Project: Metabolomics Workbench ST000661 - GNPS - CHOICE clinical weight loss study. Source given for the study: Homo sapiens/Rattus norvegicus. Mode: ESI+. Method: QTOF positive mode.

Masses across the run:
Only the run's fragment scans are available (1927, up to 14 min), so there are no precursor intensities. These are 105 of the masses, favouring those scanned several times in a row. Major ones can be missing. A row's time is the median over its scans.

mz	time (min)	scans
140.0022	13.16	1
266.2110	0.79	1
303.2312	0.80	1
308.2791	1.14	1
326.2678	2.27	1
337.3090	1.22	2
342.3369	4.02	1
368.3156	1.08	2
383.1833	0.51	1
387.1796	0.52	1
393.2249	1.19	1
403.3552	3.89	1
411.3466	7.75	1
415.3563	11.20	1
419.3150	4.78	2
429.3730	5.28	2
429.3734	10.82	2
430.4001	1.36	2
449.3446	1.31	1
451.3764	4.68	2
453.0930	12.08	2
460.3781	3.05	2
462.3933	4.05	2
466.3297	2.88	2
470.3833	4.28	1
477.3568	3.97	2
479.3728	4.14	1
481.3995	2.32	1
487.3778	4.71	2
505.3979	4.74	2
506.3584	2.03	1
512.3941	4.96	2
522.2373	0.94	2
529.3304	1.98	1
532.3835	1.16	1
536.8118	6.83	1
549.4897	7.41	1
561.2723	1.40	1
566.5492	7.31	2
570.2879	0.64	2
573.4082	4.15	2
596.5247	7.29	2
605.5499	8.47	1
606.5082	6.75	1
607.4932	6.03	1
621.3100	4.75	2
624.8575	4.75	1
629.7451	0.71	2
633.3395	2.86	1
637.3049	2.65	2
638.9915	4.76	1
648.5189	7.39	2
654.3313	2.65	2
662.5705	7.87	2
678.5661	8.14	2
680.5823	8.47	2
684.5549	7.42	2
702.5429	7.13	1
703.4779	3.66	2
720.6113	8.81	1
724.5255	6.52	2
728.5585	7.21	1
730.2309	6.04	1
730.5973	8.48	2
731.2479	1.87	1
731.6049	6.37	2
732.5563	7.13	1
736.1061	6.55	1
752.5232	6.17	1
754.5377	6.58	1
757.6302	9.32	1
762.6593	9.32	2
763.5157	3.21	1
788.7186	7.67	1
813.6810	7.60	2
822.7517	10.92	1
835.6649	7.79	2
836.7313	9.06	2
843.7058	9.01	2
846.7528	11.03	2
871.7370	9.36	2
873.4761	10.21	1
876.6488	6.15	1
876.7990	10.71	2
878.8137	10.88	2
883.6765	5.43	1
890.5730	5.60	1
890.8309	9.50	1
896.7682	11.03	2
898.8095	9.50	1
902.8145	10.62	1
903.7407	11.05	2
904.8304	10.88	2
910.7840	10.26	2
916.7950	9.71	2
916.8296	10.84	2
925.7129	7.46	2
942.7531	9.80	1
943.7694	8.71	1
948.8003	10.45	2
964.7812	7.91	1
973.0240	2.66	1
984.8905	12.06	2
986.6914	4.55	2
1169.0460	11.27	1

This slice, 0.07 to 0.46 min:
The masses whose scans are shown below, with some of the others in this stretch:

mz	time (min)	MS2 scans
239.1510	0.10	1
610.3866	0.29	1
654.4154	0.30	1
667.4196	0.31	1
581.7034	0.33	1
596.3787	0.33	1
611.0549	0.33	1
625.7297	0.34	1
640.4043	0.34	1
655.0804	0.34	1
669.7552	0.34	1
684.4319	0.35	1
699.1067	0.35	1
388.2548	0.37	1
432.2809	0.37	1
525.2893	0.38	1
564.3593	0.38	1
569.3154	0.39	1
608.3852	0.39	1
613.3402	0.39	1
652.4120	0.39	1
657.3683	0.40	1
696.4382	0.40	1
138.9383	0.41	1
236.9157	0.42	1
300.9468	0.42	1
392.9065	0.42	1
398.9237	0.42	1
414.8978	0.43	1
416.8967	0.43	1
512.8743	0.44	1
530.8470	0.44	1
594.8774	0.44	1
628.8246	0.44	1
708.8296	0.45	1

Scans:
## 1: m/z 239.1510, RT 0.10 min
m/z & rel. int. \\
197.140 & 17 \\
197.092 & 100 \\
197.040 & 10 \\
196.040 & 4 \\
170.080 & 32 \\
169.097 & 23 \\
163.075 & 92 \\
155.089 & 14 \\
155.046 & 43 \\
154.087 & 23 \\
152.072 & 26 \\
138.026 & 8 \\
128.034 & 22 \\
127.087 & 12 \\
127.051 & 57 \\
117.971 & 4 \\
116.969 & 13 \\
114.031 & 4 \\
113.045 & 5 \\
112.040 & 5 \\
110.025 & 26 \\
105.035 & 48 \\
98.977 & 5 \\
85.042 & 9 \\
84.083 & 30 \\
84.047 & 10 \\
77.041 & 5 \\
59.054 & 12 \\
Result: Mass differences fit C2H2O to 197.140. By mass alone: 154.087 C8H12NO2+, 152.072 C8H10NO2+, 127.087 C6H11N2O+. No formula scored well. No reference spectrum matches.

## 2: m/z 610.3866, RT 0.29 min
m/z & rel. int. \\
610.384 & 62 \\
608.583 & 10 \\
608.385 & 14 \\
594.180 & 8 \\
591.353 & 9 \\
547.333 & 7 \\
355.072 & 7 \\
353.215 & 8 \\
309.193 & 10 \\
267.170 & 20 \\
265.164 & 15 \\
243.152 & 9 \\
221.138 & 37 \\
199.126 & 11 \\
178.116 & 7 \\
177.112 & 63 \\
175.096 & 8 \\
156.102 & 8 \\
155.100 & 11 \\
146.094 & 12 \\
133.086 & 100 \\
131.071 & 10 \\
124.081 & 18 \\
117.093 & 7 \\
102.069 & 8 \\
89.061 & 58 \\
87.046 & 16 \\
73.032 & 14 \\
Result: By mass alone: 156.102 C8H14NO2+, 133.086 C6H13O3+, 131.071 C6H11O3+. Commonly read as 133.086 (polyethylene glycol unit), though other structures fit. No formula scored well. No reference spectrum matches.

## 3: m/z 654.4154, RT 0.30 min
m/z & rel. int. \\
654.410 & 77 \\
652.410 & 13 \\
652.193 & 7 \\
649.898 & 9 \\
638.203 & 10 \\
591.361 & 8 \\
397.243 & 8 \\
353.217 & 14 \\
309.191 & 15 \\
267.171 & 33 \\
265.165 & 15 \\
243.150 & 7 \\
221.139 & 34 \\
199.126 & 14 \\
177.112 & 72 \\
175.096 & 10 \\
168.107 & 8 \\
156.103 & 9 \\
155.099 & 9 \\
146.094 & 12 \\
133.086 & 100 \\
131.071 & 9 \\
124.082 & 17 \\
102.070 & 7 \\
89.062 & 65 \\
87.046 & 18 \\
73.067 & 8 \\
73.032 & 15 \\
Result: By mass alone: 133.086 C6H13O3+, 131.071 C6H11O3+. Commonly read as 133.086 (polyethylene glycol unit), though other structures fit. No formula scored well. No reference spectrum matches.

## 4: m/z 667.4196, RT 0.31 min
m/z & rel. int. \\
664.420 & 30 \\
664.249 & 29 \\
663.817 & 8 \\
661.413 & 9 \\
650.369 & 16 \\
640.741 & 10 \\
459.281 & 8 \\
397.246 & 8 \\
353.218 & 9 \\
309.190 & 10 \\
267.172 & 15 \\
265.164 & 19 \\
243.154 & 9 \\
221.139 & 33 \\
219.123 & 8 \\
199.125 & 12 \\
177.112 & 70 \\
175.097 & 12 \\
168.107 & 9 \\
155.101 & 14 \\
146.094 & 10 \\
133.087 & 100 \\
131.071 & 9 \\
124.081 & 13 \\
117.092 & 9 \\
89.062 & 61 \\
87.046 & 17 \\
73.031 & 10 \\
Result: By mass alone: 133.087 C6H13O3+, 131.071 C6H11O3+, 117.092 C6H13O2+. Commonly read as 133.087 (polyethylene glycol unit), though other structures fit. No formula scored well. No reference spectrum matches.

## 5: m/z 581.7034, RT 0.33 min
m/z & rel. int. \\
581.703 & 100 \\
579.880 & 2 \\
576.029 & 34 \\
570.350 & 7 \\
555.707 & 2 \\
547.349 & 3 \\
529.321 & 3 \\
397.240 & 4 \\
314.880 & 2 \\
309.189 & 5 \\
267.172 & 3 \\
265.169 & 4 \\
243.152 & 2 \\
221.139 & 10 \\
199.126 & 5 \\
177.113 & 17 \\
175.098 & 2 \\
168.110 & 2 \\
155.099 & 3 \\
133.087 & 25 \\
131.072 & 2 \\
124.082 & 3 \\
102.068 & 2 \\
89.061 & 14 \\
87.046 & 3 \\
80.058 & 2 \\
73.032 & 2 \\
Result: By mass alone: 133.087 C6H13O3+, 89.061 C4H9O2+. Commonly read as 133.087 (polyethylene glycol unit), 89.061 (polyethylene glycol unit), though other structures fit. No formula scored well. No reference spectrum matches.

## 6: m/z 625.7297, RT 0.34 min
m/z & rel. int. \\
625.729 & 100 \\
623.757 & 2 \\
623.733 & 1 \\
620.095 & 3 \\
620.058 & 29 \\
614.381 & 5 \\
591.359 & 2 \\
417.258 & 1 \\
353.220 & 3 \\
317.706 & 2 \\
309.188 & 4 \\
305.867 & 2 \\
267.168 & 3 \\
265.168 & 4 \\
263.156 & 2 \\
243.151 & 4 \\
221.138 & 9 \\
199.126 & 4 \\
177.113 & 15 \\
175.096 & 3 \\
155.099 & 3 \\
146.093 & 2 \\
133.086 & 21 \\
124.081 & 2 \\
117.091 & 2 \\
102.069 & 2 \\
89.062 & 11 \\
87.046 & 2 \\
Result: By mass alone: 133.086 C6H13O3+, 117.091 C6H13O2+. Commonly read as 133.086 (polyethylene glycol unit), though other structures fit. No formula scored well. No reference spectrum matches.

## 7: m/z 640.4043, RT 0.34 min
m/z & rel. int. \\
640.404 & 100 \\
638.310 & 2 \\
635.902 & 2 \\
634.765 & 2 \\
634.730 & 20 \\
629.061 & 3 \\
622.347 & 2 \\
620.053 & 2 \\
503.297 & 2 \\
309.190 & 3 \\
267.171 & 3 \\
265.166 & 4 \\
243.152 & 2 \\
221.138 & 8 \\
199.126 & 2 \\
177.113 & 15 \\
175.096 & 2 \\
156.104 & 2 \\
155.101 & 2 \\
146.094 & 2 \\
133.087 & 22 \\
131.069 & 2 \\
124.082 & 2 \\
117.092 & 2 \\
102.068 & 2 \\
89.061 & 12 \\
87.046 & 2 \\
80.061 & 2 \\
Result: By mass alone: 133.087 C6H13O3+, 117.092 C6H13O2+. Commonly read as 133.087 (polyethylene glycol unit), though other structures fit. No formula scored well. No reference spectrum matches.

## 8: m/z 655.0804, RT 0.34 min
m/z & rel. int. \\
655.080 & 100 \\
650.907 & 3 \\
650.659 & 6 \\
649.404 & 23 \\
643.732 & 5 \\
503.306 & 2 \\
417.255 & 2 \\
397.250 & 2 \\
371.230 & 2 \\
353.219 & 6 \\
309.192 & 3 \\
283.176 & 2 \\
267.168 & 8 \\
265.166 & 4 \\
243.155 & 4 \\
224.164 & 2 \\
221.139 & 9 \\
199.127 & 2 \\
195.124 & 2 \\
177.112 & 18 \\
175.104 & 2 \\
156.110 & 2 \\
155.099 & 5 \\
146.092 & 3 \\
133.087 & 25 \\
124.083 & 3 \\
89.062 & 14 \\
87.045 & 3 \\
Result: By mass alone: 146.092 C5H12N3O2+, 133.087 C6H13O3+, 87.045 C4H7O2+. Commonly read as 133.087 (polyethylene glycol unit), though other structures fit. No formula scored well. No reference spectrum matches.

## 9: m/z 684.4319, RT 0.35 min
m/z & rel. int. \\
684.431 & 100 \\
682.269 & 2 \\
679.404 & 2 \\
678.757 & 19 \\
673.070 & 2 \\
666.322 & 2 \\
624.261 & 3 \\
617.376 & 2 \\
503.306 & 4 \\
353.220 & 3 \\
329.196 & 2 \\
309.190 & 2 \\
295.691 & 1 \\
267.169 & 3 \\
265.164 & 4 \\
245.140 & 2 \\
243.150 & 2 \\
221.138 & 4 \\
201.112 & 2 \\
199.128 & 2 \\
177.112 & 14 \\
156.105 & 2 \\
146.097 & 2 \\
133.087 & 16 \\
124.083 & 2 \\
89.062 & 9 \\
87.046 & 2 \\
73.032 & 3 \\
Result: By mass alone: 146.097 C10H12N+, 133.087 C6H13O3+. Commonly read as 133.087 (polyethylene glycol unit), though other structures fit. No formula scored well. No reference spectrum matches.

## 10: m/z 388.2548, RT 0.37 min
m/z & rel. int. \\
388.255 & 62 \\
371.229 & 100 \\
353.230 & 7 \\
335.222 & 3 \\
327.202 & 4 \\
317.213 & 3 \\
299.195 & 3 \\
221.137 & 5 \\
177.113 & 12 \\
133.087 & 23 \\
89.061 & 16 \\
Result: [M+NH4]+ of C16H34O9: Octaethylene glycol, OCCOCCOCCOCCOCCOCCOCCOCCO. Class: Organooxygen compounds.
Structure candidates for C16H34O9 [M+NH4]+, most likely first:
- 0.90 Octaethylene glycol, OCCOCCOCCOCCOCCOCCOCCOCCO
- 0.10 not listed
Assigned peaks:
- 388.255: precursor
- 371.229: C16H35O9+ (NH3 lost)
- 327.202: C14H31O8+ (C2H7NO lost)
- 177.113: C8H17O4+
- 133.087: C6H13O3+

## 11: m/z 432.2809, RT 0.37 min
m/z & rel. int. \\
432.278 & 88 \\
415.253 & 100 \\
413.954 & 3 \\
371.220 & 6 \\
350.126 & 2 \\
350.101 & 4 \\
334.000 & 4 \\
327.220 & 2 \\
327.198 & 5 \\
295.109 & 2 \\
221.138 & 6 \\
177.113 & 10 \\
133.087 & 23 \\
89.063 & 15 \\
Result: [M+NH4]+ of C18H38O10, probably Nonaethylene glycol, OCCOCCOCCOCCOCCOCCOCCOCCOCCO. This scan alone may not settle the call.
Structure candidates for C18H38O10 [M+NH4]+, most likely first:
- 0.76 Nonaethylene glycol, OCCOCCOCCOCCOCCOCCOCCOCCOCCO
- 0.24 not listed
Assigned peaks:
- 432.278: precursor
- 415.253: C18H39O10+ (NH3 lost)
- 221.138: C10H21O5+
- 177.113: C8H17O4+
- 133.087: C6H13O3+

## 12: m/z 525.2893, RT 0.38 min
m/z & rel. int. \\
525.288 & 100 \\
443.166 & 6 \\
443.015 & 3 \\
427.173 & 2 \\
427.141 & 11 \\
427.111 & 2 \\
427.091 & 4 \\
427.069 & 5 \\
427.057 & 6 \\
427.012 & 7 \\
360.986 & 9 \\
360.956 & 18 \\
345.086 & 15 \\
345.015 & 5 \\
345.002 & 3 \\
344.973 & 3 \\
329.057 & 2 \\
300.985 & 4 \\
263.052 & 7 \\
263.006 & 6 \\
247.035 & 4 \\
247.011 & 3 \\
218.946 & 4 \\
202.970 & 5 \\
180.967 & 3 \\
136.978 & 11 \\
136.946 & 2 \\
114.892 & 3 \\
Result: Tentative composition C22H46NaO12+. This ion alone may not settle the call.

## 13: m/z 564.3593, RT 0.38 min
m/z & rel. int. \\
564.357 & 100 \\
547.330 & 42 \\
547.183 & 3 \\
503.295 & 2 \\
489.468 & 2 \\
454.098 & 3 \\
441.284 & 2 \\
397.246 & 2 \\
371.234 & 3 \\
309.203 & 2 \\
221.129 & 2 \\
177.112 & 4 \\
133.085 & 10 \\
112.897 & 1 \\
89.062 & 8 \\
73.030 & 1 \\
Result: Ion formula C24H54NO13+; adduct and structure open. This scan alone may not settle the call.

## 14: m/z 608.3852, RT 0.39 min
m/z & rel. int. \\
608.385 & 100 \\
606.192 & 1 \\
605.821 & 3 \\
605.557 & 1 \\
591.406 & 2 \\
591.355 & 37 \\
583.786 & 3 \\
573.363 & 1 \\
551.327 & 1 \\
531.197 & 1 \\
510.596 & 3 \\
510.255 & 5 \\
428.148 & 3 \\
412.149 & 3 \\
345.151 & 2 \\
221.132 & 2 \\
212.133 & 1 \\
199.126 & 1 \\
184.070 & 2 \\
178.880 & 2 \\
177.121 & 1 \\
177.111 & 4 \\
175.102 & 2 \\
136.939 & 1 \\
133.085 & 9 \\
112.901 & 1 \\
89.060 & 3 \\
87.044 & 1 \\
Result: Tentative composition C26H58NO14+. This scan alone may not settle the call.

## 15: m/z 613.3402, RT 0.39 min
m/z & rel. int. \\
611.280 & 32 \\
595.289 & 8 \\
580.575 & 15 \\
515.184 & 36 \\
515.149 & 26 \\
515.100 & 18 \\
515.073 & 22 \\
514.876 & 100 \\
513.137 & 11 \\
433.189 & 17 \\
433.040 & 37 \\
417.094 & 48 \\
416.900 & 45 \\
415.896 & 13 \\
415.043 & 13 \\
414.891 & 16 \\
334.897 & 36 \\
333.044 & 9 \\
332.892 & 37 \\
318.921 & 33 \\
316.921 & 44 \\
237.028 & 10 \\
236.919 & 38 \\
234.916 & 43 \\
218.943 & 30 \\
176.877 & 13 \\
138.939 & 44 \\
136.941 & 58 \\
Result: Tentative composition C26H54NaO14+. This ion alone may not settle the call.

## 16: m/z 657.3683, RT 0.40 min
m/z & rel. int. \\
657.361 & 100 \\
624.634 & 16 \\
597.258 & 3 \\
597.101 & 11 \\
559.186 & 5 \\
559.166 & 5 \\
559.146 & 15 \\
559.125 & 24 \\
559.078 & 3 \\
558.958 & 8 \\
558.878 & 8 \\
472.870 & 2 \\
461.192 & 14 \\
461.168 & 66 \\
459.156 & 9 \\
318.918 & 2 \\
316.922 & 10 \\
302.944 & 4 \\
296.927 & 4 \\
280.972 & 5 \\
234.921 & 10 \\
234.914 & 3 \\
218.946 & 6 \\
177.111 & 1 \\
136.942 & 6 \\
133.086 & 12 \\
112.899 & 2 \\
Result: Ion formula C28H58NaO15+; adduct and structure open. This ion alone may not settle the call.

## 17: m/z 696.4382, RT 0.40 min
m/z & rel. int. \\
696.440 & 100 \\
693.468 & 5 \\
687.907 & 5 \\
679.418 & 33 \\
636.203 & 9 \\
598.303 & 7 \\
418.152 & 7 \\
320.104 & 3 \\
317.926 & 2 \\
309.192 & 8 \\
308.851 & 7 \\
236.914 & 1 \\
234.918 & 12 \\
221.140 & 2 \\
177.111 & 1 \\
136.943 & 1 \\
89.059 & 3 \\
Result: Ion formula C30H66NO16+; adduct and structure open. This scan alone may not settle the call.

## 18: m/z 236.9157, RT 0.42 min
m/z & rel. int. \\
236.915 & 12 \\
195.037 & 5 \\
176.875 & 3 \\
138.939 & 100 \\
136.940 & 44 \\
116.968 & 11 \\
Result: Likely inorganic or metal-containing ion.

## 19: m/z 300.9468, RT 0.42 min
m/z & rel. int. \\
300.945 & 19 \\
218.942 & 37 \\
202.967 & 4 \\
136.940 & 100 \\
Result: Likely inorganic or metal-containing ion.

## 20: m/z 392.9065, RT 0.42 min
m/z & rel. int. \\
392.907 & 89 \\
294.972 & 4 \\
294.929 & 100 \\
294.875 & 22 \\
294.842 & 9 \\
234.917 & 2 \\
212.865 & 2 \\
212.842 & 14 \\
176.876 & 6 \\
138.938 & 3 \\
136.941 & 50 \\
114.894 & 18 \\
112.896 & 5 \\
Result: Likely inorganic or metal-containing ion.

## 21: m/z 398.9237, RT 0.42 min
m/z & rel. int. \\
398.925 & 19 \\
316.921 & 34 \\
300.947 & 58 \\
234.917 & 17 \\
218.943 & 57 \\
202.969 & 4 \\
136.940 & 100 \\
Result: Likely inorganic or metal-containing ion.

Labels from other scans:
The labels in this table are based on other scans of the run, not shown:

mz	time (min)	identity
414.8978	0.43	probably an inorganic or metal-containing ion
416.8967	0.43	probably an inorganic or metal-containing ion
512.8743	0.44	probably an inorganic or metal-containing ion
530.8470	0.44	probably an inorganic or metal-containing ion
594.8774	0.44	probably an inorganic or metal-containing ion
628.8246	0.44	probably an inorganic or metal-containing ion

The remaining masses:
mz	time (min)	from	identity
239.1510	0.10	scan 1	unknown
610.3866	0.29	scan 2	unknown
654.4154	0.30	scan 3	unknown
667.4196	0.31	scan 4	unknown
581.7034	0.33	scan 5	unknown
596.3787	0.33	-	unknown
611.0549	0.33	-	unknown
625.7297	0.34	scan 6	unknown
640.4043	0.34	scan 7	unknown
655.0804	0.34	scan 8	unknown
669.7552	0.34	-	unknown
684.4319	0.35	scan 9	unknown
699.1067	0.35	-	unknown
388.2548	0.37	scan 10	Octaethylene glycol, C16H34O9 [M+NH4]+, usually a lab contaminant
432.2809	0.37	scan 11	likely Nonaethylene glycol, C18H38O10 [M+NH4]+, usually a lab contaminant
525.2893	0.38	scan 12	tentatively C22H46NaO12+
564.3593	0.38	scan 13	probably C24H54NO13+
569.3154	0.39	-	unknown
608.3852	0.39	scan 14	tentatively C26H58NO14+
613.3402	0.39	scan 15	tentatively C26H54NaO14+
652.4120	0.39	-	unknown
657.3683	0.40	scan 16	probably C28H58NaO15+
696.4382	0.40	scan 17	probably C30H66NO16+
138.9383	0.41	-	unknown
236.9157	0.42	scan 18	probably an inorganic or metal-containing ion
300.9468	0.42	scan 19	probably an inorganic or metal-containing ion
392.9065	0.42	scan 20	probably an inorganic or metal-containing ion
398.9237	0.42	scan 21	probably an inorganic or metal-containing ion
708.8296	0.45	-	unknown